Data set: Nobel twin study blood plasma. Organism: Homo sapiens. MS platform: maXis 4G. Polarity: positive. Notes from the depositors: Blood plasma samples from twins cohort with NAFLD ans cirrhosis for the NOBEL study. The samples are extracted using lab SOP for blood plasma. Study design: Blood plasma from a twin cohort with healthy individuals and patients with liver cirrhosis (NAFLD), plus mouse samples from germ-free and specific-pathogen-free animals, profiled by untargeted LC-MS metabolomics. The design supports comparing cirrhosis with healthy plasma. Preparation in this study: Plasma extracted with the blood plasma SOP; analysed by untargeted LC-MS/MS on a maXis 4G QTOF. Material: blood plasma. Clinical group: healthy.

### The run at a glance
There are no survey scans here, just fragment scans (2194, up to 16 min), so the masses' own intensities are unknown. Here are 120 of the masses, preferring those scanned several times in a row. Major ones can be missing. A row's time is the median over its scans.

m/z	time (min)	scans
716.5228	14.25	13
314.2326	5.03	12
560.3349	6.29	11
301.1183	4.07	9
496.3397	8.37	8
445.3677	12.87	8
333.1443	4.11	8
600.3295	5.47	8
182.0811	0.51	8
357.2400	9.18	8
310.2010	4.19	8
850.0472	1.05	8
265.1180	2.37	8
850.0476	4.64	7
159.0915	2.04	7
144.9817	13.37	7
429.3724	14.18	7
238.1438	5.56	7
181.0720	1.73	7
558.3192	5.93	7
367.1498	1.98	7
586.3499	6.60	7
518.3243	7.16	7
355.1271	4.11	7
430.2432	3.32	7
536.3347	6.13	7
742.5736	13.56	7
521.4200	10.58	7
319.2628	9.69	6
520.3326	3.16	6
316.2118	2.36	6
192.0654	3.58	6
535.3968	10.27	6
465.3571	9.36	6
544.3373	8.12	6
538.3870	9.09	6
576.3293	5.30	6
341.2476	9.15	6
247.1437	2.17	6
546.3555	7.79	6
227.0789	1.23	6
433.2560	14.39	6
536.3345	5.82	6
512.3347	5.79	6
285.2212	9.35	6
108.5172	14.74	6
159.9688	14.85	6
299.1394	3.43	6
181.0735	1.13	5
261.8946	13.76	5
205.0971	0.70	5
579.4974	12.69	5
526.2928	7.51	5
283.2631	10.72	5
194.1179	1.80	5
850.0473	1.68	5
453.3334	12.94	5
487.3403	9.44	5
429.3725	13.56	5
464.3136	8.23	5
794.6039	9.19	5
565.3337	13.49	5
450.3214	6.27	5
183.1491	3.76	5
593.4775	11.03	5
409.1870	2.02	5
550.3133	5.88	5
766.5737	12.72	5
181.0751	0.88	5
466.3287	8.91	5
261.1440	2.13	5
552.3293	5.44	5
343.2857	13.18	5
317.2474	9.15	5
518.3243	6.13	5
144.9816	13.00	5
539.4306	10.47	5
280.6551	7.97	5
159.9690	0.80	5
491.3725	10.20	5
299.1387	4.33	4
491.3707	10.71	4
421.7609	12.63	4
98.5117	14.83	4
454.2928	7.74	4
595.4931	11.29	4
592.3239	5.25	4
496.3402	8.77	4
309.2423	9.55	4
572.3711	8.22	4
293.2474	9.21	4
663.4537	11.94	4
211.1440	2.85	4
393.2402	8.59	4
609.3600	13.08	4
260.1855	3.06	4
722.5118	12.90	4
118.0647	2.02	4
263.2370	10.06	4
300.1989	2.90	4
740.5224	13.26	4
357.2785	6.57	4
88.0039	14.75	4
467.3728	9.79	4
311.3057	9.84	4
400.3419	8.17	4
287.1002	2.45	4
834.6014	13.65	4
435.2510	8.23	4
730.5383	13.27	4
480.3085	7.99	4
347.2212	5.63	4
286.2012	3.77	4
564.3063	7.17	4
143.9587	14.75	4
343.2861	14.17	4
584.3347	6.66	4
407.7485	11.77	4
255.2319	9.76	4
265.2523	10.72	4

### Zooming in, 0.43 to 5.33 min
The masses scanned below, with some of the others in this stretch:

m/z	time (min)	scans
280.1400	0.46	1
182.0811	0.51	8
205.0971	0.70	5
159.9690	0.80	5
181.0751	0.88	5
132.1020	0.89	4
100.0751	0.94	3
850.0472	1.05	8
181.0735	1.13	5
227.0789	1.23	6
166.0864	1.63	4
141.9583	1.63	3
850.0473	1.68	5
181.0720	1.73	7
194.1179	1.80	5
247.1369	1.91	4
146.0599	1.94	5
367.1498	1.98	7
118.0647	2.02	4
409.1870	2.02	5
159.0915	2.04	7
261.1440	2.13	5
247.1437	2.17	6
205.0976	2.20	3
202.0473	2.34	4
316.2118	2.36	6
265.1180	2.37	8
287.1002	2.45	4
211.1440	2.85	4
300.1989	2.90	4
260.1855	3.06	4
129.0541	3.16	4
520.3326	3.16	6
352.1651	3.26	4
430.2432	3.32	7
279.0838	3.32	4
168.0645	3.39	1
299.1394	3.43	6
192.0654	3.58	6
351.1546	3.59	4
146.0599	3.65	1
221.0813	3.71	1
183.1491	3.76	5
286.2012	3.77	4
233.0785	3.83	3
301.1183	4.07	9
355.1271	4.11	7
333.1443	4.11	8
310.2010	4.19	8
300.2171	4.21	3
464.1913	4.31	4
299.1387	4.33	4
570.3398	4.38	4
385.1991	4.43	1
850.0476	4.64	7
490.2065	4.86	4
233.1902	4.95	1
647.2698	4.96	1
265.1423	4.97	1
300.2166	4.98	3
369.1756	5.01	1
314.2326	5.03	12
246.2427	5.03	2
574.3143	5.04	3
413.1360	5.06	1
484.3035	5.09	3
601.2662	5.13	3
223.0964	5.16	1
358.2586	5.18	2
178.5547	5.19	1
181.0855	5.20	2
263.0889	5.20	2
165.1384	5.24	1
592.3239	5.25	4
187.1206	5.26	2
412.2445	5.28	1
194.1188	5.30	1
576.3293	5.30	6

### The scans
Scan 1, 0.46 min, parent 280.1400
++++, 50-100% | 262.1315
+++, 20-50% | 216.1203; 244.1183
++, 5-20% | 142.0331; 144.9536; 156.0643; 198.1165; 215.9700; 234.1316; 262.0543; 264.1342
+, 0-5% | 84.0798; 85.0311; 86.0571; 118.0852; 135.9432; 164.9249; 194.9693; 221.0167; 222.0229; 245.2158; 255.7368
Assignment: Best ion formula, uncertain: C11H22NO7+. A better scan would help confirm this.

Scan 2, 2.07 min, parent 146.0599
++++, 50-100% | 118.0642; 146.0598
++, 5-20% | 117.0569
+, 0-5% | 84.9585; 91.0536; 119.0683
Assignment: The ion is C9H8NO+. Estimated probability 1.00.
Peaks:
  m/z 91.0536 C7H7+ (loss of C2HNO)
  m/z 118.0642 C8H8N+ (loss of CO)
  m/z 146.0598 C9H8NO+ precursor

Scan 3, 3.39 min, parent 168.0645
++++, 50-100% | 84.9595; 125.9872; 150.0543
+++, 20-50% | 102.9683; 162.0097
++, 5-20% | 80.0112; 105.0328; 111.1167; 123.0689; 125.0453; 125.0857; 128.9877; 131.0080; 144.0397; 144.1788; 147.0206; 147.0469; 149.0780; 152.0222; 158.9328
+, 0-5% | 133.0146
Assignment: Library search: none. Formula: undetermined. Neutral losses: H2O to 150.0543. Small ions: 105.0328 C7H5O+.

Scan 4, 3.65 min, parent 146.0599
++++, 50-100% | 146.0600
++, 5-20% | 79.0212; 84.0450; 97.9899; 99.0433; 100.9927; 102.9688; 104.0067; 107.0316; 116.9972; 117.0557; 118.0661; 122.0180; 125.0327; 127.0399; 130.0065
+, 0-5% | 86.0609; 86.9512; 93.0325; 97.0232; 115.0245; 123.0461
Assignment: Best ion formula, uncertain: C9H8NO+.

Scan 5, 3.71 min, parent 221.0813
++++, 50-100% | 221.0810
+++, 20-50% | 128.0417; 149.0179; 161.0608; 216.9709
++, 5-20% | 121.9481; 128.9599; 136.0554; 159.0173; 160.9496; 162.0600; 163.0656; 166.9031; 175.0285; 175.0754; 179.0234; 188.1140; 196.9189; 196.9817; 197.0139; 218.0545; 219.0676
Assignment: The ion is C12H13O4+. A better scan would help confirm this. Much of the strong signal is not assigned to this ion.

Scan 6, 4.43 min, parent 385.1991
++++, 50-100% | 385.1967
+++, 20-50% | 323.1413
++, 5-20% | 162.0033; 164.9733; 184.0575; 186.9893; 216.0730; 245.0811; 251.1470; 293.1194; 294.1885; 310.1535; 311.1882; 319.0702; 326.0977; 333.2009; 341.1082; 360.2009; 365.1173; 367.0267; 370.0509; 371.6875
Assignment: The ion is C21H30NaO5+. This ion alone may not settle the call. Much of the strong signal is not assigned to this ion.

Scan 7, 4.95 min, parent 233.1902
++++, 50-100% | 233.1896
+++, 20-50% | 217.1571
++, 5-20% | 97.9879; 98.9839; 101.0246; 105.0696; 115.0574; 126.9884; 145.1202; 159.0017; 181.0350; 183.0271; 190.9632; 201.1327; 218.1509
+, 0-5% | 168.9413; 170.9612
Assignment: Best ion formula, uncertain: C16H25O+. A better scan would help confirm this.

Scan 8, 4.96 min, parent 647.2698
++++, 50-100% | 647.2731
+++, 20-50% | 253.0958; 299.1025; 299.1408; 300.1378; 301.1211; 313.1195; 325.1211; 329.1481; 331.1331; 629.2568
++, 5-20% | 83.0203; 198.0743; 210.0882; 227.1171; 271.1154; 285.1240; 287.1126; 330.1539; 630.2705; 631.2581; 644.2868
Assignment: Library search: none. Candidate ion formulas, none certain: C32H38F3N4O7+ 0.84. Top candidate: [M+H]+ of C32H37F3N4O7. Assuming C32H38F3N4O7+: assigned product ions: 629.2568 C32H36F3N4O6+, 330.1539 C15H24NO7+, 329.1481 C18H21N2O4+, 301.1211 C21H17O2+, 299.1408 C11H21F2N2O5+, 253.0958 C15H13N2O2+, 227.1171 C14H15N2O+, 210.0882 C6H13FN3O4+.

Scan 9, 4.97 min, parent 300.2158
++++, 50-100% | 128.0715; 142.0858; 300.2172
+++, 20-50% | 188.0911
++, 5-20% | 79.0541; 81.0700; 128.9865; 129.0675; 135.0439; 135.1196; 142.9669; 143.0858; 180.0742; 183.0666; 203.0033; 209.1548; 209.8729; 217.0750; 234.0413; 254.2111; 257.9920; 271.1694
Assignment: The ion is C16H30NO4+. A better scan would help confirm this.

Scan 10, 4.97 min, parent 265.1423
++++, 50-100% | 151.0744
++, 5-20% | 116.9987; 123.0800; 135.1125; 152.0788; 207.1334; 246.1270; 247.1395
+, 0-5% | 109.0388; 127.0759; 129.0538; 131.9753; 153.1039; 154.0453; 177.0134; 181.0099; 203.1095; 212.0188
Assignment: C15H21O4+; most likely C15H20O4 as [M+H]+. No structure assigned. A better scan would help confirm this. Estimated probability 0.83.
Peaks:
  m/z 123.0800 C8H11O+
  m/z 129.0538 C6H9O3+
  m/z 151.0744 C9H11O2+
Ranked candidates for C15H20O4 [M+H]+:
  Gamma-CEHC, Cc1c(O)cc2c(c1C)OC(C)(CCC(=O)O)CC2 (40%)
  Cc1cc(O)c(C)c2c1OC(C)(CCC(=O)O)CC2 (22%)
  none of these (38%)

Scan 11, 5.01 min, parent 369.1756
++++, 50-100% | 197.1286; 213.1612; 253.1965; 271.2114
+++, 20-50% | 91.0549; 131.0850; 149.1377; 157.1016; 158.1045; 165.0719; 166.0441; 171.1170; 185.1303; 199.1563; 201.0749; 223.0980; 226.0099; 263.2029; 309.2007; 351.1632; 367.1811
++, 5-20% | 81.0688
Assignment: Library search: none. Formula: undetermined. Small ions: 131.0850 C10H11+.

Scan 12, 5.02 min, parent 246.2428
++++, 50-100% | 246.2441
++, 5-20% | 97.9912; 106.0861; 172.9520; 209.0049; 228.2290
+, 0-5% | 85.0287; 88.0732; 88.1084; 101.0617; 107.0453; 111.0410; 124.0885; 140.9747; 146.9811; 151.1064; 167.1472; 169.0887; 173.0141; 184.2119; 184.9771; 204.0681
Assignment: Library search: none. Formula: undetermined. Small ions: 106.0861 C4H12NO2+.

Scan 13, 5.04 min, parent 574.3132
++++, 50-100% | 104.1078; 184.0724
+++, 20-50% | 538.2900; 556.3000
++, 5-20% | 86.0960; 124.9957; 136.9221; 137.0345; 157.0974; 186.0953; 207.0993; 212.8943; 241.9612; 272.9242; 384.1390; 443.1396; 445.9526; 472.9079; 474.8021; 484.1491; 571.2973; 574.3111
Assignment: Best ion formula, uncertain: C28H49NO9P+.

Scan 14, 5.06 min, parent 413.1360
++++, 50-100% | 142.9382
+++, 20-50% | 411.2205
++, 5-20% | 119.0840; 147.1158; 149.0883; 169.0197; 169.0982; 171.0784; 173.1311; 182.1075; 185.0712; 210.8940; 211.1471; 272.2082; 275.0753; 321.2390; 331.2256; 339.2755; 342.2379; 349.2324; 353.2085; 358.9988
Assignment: Best ion formula, uncertain: C21H26KO6+. Estimated probability 0.66.
Peaks:
  m/z 142.9382 C2KO5+
  m/z 147.1158 C11H15+
  m/z 169.0982 C8H18KO+
  m/z 171.0784 C7H16KO2+
  m/z 211.1471 C16H19+

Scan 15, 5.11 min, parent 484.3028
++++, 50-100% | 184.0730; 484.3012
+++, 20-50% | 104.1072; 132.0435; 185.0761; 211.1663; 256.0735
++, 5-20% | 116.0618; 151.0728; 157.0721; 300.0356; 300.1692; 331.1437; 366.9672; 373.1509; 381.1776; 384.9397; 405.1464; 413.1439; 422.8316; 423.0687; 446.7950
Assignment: Best ion formula, uncertain: C22H47NO8P+.

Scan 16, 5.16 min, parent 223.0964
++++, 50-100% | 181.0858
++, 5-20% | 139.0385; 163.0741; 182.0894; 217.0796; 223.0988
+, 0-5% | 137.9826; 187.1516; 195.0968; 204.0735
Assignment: The ion is C12H15O4+. A better scan would help confirm this. Estimated probability 0.98.
Peaks:
  m/z 139.0385 C7H7O3+ (loss of C5H8O)
  m/z 163.0741 C10H11O2+ (loss of C2H4O2)
  m/z 181.0858 C10H13O3+ (loss of C2H2O)

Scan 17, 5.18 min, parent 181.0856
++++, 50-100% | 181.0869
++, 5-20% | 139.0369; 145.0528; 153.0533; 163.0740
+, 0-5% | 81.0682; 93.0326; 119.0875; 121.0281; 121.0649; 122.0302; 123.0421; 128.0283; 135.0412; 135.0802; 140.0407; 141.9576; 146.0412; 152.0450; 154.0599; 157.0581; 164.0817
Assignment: The ion is C10H13O3+.

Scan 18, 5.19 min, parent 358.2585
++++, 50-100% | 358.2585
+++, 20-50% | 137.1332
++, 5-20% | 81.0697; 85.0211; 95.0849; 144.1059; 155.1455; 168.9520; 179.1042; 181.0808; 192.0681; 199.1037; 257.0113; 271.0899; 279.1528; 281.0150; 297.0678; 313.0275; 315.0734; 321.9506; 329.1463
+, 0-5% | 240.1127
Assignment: Best ion formula, uncertain: C19H36NO5+. A better scan would help confirm this.

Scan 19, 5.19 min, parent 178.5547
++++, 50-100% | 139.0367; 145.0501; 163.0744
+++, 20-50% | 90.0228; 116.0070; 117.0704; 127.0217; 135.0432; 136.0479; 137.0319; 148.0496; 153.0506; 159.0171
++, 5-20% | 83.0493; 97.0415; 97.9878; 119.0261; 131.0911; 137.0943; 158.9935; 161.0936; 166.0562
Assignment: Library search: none. Formula: undetermined.

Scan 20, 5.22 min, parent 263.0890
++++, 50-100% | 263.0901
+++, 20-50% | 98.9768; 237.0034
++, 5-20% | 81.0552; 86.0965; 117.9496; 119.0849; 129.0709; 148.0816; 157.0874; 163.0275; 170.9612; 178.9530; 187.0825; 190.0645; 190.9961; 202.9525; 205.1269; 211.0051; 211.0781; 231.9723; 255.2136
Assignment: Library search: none. Formula: undetermined. Small ions: 119.0849 C9H11+, 86.0965 C5H12N+.

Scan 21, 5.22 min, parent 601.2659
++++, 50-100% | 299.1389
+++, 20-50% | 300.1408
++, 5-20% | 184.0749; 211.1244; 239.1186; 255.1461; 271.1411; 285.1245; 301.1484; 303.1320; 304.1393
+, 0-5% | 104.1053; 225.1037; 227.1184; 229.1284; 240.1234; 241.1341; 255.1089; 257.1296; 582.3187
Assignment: C33H37N4O7+; most likely C33H36N4O7 as [M+H]+. No structure assigned. Estimated probability 0.88. Likely class: Tetrapyrroles and derivatives.
Peaks:
  m/z 184.0749 C12H10NO+
  m/z 240.1234 C12H18NO4+
  m/z 299.1389 C17H19N2O3+
  m/z 304.1393 C13H22NO7+

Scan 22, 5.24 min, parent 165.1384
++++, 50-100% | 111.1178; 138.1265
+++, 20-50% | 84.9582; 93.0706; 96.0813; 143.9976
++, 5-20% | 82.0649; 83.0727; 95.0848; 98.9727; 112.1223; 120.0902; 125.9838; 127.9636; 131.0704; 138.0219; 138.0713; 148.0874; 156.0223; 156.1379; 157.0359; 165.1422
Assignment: C10H17N2+; most likely C10H16N2 as [M+H]+. No structure assigned. A better scan would help confirm this. Estimated probability 0.90.
Peaks:
  m/z 82.0649 C5H8N+ (loss of C5H9N)
  m/z 93.0706 C7H9+ (loss of C3H8N2)
  m/z 95.0848 C7H11+ (loss of C3H6N2)
  m/z 96.0813 C6H10N+ (loss of C4H7N)
  m/z 138.1265 C9H16N+ (loss of HCN)

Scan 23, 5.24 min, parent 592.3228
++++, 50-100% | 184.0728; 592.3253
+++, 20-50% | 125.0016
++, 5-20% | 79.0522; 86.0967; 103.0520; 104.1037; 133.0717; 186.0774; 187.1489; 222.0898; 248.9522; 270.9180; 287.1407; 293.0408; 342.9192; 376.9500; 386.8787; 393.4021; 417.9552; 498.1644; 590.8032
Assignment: Best ion formula, uncertain: C28H51NO10P+. Estimated probability 0.52.
Peaks:
  m/z 86.0967 C5H12N+
  m/z 184.0728 C5H15NO4P+
  m/z 287.1407 C14H24O4P+
  m/z 293.0408 C10H14O8P+
  m/z 592.3253 C28H51NO10P+ precursor
Ranked candidates for C28H50NO10P [M+H]+:
  2-(prostaglandin H2)-glycero-3-phosphocholine, CCCCCC(O)C=CC1C2CC(OO2)C1CC=CCCCC(=O)OC(CO)COP(=O)([O-])OCC[N+](C)(C)C (39%)
  2-(prostaglandin E2)-glycero-3-phosphocholine, CCCCCC(O)C=CC1C(O)CC(=O)C1CC=CCCCC(=O)OC(CO)COP(=O)([O-])OCC[N+](C)(C)C (7%)
  none of these (54%)

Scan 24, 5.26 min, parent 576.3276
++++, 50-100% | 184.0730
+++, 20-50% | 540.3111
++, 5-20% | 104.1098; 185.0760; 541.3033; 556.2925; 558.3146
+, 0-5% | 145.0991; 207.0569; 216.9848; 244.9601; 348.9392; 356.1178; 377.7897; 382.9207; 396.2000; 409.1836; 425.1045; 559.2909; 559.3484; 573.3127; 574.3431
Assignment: A weak lead: LPC 20:4;O2, C28H50NO9P, [M+H]+. A better scan would help confirm this. Estimated probability 0.66.
Peaks:
  m/z 184.0730 C5H15NO4P+

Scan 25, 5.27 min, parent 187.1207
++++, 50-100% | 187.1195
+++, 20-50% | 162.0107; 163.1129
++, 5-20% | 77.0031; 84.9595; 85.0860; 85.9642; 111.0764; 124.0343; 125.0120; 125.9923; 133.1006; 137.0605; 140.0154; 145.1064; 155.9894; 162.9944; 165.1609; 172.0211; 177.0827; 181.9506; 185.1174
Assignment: Elutes with scan 22, and together they fit one molecule, C10H16N2, as [M+H]+ there and [M+Na]+ here. The ion is then C10H16N2Na+.

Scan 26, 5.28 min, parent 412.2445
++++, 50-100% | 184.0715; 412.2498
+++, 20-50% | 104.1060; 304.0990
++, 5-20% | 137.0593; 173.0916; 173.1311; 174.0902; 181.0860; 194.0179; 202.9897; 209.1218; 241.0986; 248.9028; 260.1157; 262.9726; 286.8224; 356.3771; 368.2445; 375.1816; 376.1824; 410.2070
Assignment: Level 3: LPC 10:0 | C18H38NO7P | [M+H]+.
Peaks:
  m/z 104.1060 C5H14NO+
  m/z 137.0593 C8H9O2+
  m/z 174.0902 C11H12NO+
  m/z 181.0860 C10H13O3+
  m/z 412.2498 C18H39NO7P+ precursor

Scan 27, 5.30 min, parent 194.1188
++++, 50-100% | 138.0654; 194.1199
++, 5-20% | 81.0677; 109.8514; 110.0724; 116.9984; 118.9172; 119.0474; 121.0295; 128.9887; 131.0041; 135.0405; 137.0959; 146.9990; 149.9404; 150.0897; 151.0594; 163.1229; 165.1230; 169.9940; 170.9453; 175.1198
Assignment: Reads as inorganic or metal-containing ion. A better scan would help confirm this. Estimated probability 0.76.

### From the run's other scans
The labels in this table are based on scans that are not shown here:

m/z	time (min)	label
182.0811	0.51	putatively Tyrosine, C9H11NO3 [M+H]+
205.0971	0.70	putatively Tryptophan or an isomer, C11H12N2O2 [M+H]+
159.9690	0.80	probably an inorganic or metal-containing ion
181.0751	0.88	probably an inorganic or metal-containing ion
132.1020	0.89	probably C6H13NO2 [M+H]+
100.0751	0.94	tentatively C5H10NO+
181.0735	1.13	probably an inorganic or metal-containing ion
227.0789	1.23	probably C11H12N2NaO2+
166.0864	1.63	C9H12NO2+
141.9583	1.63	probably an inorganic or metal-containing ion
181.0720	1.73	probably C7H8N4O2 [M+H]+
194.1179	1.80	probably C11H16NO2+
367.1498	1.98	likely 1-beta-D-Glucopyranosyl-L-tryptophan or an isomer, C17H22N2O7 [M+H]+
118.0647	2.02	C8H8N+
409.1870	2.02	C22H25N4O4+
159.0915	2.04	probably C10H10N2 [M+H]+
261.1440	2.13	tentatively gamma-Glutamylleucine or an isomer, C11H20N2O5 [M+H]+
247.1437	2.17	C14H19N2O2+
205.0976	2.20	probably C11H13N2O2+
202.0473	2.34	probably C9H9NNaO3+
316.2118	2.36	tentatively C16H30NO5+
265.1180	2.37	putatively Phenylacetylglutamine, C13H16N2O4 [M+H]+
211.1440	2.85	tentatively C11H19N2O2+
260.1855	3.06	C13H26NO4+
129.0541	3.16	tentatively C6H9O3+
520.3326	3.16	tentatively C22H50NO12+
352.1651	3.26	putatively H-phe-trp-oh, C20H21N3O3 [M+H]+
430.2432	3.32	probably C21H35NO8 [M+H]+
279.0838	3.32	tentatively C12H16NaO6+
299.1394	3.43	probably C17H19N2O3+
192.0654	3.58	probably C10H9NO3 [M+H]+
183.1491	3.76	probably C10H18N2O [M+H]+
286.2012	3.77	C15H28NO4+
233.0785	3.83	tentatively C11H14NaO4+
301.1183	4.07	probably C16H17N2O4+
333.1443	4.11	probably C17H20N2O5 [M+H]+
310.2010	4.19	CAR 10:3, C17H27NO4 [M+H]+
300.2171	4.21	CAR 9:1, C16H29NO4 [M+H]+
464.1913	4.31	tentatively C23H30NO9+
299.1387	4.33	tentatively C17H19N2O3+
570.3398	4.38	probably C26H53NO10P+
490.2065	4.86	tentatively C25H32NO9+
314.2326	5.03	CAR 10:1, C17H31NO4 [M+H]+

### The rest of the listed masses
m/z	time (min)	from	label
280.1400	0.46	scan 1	tentatively C11H22NO7+
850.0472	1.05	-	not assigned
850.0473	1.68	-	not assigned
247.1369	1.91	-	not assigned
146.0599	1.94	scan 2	C9H8NO+
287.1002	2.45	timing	probably [M+Na]+ of the molecule that gives 265.1180 (putatively Phenylacetylglutamine)
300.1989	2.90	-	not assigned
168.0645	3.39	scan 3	not assigned
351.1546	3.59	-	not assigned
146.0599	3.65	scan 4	tentatively C9H8NO+
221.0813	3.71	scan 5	probably C12H13O4+ (the spectrum may be mixed)
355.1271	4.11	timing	probably [M+Na]+ of the molecule that gives 333.1443 (C17H20N2O5)
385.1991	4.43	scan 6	probably C21H30NaO5+ (the spectrum may be mixed)
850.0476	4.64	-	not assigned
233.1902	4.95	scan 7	tentatively C16H25O+
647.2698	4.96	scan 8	not assigned
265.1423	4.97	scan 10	probably C15H20O4 [M+H]+
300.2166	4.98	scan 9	probably C16H30NO4+
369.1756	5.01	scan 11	not assigned
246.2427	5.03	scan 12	not assigned
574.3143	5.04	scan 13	tentatively C28H49NO9P+
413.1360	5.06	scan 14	tentatively C21H26KO6+
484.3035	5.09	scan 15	tentatively C22H47NO8P+
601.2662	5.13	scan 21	probably C33H36N4O7 [M+H]+
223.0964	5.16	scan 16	probably C12H15O4+
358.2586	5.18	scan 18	tentatively C19H36NO5+
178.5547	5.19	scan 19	not assigned
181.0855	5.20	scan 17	probably C10H13O3+
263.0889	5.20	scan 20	not assigned
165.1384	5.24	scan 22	probably C10H16N2 [M+H]+
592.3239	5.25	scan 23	tentatively C28H51NO10P+
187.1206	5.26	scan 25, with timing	probably [M+Na]+ of the molecule that gives 165.1384 (C10H16N2)
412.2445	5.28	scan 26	LPC 10:0, C18H38NO7P [M+H]+
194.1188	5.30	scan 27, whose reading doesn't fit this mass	not assigned
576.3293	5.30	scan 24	tentatively LPC 20:4;O2, C28H50NO9P [M+H]+

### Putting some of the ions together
- At 2.37 min, 2 masses probably come from one molecule, putatively Phenylacetylglutamine (C13H16N2O4): 265.1180 [M+H]+ and 287.1002 [M+Na]+.
- At 4.11 min, 2 masses probably come from one molecule, C17H20N2O5: 333.1443 [M+H]+ and 355.1271 [M+Na]+.
- At 5.24 min, 2 masses probably come from one molecule, C10H16N2: 165.1384 [M+H]+ and 187.1206 [M+Na]+.